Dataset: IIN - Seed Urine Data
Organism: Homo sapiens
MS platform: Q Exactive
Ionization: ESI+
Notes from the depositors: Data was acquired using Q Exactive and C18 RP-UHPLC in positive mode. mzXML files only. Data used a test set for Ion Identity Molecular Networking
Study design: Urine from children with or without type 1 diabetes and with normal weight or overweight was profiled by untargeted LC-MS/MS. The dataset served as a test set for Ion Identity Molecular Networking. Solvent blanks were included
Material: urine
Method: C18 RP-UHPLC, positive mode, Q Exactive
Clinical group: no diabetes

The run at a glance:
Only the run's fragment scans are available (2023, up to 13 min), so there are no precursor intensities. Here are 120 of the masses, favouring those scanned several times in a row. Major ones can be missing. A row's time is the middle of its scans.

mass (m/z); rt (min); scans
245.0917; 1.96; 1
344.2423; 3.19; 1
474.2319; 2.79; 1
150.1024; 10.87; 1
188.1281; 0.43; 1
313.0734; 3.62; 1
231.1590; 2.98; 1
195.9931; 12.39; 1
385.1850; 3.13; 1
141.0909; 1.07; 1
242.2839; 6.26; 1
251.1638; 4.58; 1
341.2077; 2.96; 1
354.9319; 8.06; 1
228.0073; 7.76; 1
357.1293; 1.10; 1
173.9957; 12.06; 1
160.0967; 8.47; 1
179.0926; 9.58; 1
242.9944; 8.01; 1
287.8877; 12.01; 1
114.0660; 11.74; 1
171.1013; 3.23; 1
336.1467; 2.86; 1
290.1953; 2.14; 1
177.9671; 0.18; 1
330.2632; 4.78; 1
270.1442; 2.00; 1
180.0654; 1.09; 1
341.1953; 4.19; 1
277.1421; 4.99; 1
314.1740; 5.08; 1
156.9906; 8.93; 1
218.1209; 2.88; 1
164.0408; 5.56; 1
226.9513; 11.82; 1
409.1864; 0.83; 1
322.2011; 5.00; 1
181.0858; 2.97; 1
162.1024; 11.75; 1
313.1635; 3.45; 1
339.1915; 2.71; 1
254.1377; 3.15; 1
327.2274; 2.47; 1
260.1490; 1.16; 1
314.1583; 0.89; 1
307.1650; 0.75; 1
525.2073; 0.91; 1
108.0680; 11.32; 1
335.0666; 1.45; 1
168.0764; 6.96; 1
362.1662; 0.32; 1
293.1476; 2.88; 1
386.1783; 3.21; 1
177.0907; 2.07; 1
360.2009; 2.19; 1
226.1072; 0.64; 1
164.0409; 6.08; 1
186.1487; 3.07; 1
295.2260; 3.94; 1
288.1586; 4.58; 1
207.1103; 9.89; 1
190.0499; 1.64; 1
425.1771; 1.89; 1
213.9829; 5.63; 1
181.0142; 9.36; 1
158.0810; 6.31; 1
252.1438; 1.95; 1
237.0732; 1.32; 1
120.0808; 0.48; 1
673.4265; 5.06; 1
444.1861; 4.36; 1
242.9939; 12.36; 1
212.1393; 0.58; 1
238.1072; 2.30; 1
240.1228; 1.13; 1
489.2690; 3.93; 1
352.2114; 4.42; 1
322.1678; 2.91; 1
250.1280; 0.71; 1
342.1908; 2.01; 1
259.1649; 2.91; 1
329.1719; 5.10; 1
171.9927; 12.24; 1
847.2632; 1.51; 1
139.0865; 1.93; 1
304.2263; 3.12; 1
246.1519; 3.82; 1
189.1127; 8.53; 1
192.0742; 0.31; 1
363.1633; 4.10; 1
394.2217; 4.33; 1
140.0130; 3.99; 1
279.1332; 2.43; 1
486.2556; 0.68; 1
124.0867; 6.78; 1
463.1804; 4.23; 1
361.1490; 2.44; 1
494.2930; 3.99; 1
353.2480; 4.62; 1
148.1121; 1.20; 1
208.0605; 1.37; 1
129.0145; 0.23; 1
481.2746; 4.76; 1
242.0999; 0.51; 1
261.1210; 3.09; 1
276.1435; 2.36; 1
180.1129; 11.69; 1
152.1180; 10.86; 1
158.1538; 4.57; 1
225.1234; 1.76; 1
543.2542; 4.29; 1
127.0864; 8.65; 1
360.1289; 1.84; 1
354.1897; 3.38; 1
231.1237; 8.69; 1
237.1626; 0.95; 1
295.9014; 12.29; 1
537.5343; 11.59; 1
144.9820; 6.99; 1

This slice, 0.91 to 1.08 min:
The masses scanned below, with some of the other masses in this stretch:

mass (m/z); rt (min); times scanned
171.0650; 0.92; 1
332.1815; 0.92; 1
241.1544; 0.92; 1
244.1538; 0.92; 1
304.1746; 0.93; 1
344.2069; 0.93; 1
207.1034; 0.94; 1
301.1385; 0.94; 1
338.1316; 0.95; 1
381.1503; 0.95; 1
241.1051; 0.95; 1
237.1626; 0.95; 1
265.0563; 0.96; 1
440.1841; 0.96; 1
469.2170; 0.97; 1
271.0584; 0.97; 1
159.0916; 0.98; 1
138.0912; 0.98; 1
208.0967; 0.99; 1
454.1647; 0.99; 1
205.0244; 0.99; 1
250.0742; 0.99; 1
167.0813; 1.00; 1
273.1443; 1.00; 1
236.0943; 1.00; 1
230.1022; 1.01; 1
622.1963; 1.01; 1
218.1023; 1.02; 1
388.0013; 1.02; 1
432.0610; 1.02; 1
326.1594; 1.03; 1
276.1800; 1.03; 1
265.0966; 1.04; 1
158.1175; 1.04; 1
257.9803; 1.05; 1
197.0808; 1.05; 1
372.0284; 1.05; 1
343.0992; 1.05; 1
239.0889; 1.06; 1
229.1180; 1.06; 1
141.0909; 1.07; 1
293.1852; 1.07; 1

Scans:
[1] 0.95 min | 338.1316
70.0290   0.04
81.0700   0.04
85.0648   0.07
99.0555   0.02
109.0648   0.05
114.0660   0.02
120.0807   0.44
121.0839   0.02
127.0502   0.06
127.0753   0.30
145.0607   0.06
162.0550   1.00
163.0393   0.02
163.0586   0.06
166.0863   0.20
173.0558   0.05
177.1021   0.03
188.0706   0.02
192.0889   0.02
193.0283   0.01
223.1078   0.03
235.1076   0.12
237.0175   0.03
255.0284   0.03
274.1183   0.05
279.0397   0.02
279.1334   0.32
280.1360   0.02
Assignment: Small ions: 145.0607 C5H9N2O3+, 127.0753 C7H11O2+, 127.0502 C5H7N2O2+, 120.0807 C8H10N+, 85.0648 C5H9O+. Commonly read as 120.0807 (phenylalanine immonium), though other structures fit. No formula scored well. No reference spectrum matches.

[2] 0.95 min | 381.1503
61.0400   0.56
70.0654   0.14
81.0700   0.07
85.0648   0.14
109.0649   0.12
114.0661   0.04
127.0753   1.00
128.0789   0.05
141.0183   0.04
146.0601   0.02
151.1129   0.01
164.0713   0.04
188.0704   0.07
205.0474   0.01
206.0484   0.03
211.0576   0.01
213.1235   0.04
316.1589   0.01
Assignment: Small ions: 127.0753 C7H11O2+, 109.0649 C7H9O+, 85.0648 C5H9O+, 81.0700 C6H9+, 70.0654 C4H8N+. No formula scored well. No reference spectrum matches.

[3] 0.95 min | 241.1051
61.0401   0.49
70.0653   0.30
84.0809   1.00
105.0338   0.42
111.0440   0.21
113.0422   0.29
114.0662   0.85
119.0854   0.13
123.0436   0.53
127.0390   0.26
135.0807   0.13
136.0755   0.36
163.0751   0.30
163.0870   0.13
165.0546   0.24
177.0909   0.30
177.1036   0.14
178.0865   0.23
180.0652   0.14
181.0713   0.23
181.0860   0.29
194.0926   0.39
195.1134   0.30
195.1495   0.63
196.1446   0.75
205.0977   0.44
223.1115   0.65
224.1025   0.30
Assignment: Small ions: 127.0390 C6H7O3+, 114.0662 C4H8N3O+, 111.0440 C6H7O2+, 84.0809 C5H10N+, 70.0653 C4H8N+. Commonly read as 84.0809 (lysine or pipecolate immonium), 70.0653 (proline immonium), though other structures fit. No formula scored well. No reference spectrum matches.

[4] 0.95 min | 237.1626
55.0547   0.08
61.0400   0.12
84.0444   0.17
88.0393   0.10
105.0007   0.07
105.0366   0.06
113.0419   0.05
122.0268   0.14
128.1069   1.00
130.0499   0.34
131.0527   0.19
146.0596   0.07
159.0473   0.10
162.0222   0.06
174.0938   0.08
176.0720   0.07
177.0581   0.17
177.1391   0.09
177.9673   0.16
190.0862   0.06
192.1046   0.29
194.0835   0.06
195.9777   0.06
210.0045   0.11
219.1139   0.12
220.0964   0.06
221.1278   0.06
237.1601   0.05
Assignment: Neutral losses: C2H7N to 192.1046. Small ions: 55.0547 C4H7+. No formula scored well. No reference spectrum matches.

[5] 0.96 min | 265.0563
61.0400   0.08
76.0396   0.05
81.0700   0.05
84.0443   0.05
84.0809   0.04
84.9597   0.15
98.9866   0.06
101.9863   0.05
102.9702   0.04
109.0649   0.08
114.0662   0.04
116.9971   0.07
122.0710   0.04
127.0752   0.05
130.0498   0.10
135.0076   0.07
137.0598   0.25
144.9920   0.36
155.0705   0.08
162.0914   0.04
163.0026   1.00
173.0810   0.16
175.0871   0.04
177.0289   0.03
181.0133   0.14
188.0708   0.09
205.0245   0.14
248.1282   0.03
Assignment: Small ions: 130.0498 C5H8NO3+, 84.0443 C4H6NO+, 76.0396 C2H6NO2+. No formula scored well. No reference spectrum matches.

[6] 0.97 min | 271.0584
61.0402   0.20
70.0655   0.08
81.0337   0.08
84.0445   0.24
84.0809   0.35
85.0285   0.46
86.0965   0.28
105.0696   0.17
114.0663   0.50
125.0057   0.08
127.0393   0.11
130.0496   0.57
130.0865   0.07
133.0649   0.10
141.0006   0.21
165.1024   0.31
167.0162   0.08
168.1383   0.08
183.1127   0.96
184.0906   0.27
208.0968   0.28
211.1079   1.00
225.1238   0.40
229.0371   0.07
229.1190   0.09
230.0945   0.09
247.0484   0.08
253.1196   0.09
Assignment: Small ions: 130.0496 C5H8NO3+, 86.0965 C5H12N+, 85.0285 C4H5O2+, 84.0809 C5H10N+, 84.0445 C4H6NO+. Commonly read as 86.0965 (leucine or isoleucine immonium), 84.0809 (lysine or pipecolate immonium), 84.0445 (glutamate or glutamine fragment), though other structures fit. No formula scored well. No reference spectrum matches.

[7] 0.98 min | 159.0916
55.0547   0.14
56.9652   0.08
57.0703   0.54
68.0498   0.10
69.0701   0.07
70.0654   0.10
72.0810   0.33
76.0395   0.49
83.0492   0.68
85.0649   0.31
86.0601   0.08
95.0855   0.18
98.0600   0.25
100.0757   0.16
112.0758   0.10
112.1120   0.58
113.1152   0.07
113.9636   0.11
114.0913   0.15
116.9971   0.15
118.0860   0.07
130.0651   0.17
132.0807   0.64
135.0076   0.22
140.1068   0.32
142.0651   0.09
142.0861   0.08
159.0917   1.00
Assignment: Neutral losses: NH3 to 142.0651, HCN to 132.0807. Assigned product ions: 142.0651 C10H8N+, 132.0807 C9H10N+, 130.0651 C9H8N+, 70.0654 C4H8N+, 68.0498 C4H6N+, 55.0547 C4H7+. C10H11N2+; most likely C10H10N2 as [M+H]+. No structure assigned. Some main peaks are unassigned, so the spectrum may be mixed.

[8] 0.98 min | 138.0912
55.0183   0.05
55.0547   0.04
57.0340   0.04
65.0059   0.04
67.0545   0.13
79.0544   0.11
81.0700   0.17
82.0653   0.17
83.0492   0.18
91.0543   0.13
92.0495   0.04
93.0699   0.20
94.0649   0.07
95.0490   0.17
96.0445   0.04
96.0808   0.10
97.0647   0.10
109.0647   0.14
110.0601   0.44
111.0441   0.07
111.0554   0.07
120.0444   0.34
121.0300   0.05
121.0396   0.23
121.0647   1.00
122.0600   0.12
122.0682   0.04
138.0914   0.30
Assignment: Assigned product ions: 121.0647 C8H9O+, 110.0601 C6H8NO+. The ion is C8H12NO+. Confidence 0.99.

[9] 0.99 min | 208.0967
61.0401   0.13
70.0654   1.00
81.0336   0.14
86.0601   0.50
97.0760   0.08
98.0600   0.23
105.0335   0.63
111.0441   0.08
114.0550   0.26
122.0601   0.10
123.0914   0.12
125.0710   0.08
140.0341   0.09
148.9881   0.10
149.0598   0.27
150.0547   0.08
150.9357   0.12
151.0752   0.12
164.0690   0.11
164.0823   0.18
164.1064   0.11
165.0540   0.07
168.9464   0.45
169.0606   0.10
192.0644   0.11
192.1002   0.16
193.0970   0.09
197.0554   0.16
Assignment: Neutral losses: CO2 to 164.1064. Fragments: 105.0335 C7H5O+, 70.0654 C4H8N+. Tentative composition C11H14NO3+. Confidence 0.78.

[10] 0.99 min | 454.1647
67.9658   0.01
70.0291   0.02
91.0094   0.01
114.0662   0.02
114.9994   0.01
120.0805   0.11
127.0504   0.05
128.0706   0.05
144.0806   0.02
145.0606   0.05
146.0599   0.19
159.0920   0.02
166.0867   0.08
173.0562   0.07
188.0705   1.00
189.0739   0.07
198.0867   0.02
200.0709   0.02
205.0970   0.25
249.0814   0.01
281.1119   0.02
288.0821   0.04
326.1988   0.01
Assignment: Tentative composition C19H25N4O9+. What was isolated is the M+1 isotope of that ion. Confidence 0.51.

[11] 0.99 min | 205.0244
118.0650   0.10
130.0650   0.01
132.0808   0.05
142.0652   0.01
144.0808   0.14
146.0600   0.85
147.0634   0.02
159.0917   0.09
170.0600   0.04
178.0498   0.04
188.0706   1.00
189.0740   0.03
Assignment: Reads as calcium adduct ion (CaC3H9N4O4+). A better scan would help confirm this. Confidence 0.80.

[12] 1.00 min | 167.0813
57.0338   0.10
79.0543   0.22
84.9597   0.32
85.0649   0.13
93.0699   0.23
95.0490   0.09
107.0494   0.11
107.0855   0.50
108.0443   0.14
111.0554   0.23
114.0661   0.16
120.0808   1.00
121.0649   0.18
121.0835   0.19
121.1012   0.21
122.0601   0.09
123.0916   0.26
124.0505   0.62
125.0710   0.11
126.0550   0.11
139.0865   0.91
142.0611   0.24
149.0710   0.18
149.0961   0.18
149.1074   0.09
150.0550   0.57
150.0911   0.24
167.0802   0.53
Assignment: Neutral losses: NH3 to 150.0550, H2O to 149.0710, CO to 139.0865, CO2 to 123.0916. Fragments: 150.0550 C8H8NO2+, 139.0865 C7H11N2O+, 123.0916 C7H11N2+, 111.0554 C5H7N2O+, 93.0699 C7H9+, 79.0543 C6H7+. C8H11N2O2+; most likely C8H10N2O2 as [M+H]+. No structure assigned.

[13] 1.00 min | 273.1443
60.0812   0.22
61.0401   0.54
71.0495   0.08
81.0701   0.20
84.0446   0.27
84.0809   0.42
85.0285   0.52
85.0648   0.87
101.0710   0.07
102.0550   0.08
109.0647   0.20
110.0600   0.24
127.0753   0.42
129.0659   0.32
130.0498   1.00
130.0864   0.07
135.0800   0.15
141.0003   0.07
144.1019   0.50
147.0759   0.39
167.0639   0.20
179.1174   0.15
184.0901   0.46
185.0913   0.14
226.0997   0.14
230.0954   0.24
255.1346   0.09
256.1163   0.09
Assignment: Neutral losses: C5H7NO3 to 144.1019. C12H21N2O5+; most likely C12H20N2O5 as [M+H]+. No structure assigned. Confidence 0.82. Class: Carboxylic acids and derivatives.

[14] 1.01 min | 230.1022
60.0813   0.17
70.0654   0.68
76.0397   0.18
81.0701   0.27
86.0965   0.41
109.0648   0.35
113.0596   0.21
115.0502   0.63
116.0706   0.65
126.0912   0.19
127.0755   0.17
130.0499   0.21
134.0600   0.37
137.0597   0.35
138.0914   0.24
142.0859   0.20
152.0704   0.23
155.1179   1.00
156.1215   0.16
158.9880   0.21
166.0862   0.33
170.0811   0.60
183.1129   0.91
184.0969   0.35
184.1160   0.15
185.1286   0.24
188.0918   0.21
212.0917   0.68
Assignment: Neutral losses: H2O to 212.0917, CH2O2 to 184.0969, C2H4O2 to 170.0811, CH2O2 + H2O to 166.0862. Assigned product ions: 212.0917 C10H14NO4+, 170.0811 C8H12NO3+, 134.0600 C8H8NO+, 116.0706 C5H10NO2+, 86.0965 C5H12N+, 70.0654 C4H8N+. Tentative composition C10H16NO5+. Confidence 0.81.

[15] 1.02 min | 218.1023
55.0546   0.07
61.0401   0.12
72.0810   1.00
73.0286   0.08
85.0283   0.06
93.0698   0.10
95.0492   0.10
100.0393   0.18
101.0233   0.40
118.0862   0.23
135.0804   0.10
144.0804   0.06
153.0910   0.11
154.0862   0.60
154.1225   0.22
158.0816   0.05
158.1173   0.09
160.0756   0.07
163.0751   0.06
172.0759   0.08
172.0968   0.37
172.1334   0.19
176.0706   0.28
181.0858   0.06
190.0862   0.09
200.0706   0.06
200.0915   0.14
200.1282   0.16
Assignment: Neutral losses: H2O to 200.0915, CH2O2 to 172.0968, CH2O2 + H2O to 154.0862. Assigned product ions: 172.0968 C8H14NO3+, 154.0862 C8H12NO2+, 101.0233 C4H5O3+, 72.0810 C4H10N+. Tentatively 2-(3-carboxypropanoylamino)-3-methylbutanoic acid, CC(C)C(NC(=O)CCC(=O)O)C(=O)O (C9H15NO5, [M+H]+). Confidence 0.67. Class: Carboxylic acids and derivatives.
Possible structures for C9H15NO5 [M+H]+ (probability): 2-(3-carboxypropanoylamino)-3-methylbutanoic acid, CC(C)C(NC(=O)CCC(=O)O)C(=O)O: 0.67; N-(3-carboxypropanoyl)-norvaline, CCCC(NC(=O)CCC(=O)O)C(=O)O: 0.04; none of these: 0.29

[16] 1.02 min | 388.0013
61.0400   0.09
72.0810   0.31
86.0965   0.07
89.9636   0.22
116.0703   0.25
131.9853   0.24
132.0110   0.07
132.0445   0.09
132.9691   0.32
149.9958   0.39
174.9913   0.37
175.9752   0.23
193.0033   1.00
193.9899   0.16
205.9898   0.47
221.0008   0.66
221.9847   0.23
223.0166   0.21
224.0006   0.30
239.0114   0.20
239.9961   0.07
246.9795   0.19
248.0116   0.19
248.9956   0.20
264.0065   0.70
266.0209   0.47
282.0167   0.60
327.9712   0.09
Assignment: Reads as iron adduct ion (FeC18H10N3O4+). Confidence 0.78.

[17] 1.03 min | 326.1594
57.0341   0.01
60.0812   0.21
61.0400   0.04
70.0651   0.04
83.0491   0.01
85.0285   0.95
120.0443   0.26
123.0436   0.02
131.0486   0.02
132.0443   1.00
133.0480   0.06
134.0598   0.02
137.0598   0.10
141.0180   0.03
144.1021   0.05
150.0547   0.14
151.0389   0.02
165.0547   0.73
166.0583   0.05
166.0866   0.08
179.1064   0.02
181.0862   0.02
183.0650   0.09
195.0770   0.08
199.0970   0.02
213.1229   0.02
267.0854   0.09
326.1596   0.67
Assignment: Fragment formulas: 132.0443 C8H6NO+, 85.0285 C4H5O2+. C16H24NO6+; most likely C16H23NO6 as [M+H]+. No structure assigned. Confidence 0.75.

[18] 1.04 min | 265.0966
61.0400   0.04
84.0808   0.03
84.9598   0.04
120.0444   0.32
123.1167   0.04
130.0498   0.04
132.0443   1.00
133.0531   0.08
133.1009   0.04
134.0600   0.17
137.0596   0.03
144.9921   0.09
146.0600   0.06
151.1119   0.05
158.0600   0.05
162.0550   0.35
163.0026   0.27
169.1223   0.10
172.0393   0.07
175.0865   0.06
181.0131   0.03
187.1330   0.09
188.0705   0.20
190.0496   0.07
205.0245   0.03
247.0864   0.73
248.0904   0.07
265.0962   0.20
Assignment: Assigned product ions: 247.0864 C16H11N2O+, 132.0443 C8H6NO+. C16H13N2O2+; most likely C16H12N2O2 as [M+H]+. No structure assigned. Confidence 0.94.
Possible structures for C16H12N2O2 [M+H]+ (probability): 2-(3-oxo-1,2-dihydroindol-2-yl)-1,2-dihydroindol-3-one, O=C1c2ccccc2NC1C1Nc2ccccc2C1=O: 0.11; 1-(3-oxo-1,2-dihydroindol-2-yl)-2H-indol-3-one, O=C1CN(C2Nc3ccccc3C2=O)c2ccccc21: 0.03; none of these: 0.86

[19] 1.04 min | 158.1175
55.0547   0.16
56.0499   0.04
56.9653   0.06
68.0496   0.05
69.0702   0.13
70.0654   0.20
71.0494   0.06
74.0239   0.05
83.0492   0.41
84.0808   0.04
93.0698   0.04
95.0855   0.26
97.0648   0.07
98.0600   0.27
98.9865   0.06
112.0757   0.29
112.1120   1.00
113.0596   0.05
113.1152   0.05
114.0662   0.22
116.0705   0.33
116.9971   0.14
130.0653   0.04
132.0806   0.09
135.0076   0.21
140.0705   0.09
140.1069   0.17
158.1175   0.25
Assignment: Neutral losses: H2O to 140.1069, C3H6 to 116.0705, CH2O2 to 112.1120, C2H6O to 112.0757. Tentatively 2-aminooct-4-enoic acid, CCCC=CCC(N)C(=O)O (C8H15NO2, [M+H]+). Confidence 0.53.
Possible structures for C8H15NO2 [M+H]+ (probability): 2-aminooct-4-enoic acid, CCCC=CCC(N)C(=O)O: 0.53; none of these: 0.47

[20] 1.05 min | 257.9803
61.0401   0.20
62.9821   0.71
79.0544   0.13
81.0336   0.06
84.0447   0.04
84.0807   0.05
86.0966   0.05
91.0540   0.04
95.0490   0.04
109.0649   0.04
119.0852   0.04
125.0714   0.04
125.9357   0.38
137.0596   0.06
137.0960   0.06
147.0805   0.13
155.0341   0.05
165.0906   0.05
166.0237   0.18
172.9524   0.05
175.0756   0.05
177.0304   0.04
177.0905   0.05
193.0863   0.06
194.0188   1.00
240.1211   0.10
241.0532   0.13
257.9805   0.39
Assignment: No formula scored well. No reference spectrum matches.

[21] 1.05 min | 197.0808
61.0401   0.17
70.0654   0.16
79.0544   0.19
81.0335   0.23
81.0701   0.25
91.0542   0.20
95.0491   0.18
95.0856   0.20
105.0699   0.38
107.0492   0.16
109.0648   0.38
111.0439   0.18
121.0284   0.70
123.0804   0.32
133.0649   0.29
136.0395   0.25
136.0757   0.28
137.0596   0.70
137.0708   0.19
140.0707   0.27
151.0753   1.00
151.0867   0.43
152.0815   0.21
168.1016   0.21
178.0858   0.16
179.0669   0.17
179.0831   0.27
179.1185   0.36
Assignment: Neutral losses: CH2O2 to 151.0753, C2H4O2 to 137.0596, CH2O2 + H2O to 133.0649, C2H2O3 to 123.0804. Small ions: 151.0867 C8H11N2O+, 136.0757 C8H10NO+, 123.0804 C8H11O+, 109.0648 C7H9O+, 105.0699 C8H9+. Commonly read as 136.0757 (tyrosine immonium), though other structures fit. No formula scored well. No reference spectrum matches.

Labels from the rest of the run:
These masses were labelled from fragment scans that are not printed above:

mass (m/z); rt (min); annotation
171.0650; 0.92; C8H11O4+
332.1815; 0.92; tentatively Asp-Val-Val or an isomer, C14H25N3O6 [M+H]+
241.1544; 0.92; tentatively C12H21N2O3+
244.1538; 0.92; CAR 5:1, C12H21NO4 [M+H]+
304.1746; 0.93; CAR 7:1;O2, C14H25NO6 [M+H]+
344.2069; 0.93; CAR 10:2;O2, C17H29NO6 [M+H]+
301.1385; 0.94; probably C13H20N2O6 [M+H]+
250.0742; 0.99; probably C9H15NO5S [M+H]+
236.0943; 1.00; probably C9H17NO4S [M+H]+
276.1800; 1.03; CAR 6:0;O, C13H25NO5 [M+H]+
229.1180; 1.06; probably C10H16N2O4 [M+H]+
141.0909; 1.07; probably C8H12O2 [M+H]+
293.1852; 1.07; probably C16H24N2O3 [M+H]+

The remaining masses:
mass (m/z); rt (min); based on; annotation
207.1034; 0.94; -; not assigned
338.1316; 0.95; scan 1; not assigned
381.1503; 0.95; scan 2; not assigned
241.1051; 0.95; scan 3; not assigned
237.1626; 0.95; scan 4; not assigned
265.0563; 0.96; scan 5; not assigned
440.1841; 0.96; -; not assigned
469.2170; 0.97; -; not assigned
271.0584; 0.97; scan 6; not assigned
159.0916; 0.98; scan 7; probably C10H10N2 [M+H]+ (the spectrum may be mixed)
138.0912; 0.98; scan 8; C8H12NO+
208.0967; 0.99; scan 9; tentatively C11H14NO3+
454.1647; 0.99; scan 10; perhaps an isotope peak of C19H25N4O9+
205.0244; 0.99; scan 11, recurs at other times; probably a calcium adduct ion (perhaps background, or a peak's tail)
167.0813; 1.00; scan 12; probably C8H10N2O2 [M+H]+
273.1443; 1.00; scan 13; probably C12H20N2O5 [M+H]+
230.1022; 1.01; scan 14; tentatively C10H16NO5+
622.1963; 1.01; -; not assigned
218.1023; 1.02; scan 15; tentatively 2-(3-carboxypropanoylamino)-3-methylbutanoic acid, C9H15NO5 [M+H]+
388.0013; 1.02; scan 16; probably an iron adduct ion
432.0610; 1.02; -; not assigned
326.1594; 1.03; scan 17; probably C16H23NO6 [M+H]+
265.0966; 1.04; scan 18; probably C16H12N2O2 [M+H]+
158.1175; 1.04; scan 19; tentatively 2-aminooct-4-enoic acid, C8H15NO2 [M+H]+
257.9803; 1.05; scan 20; not assigned
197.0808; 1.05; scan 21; not assigned
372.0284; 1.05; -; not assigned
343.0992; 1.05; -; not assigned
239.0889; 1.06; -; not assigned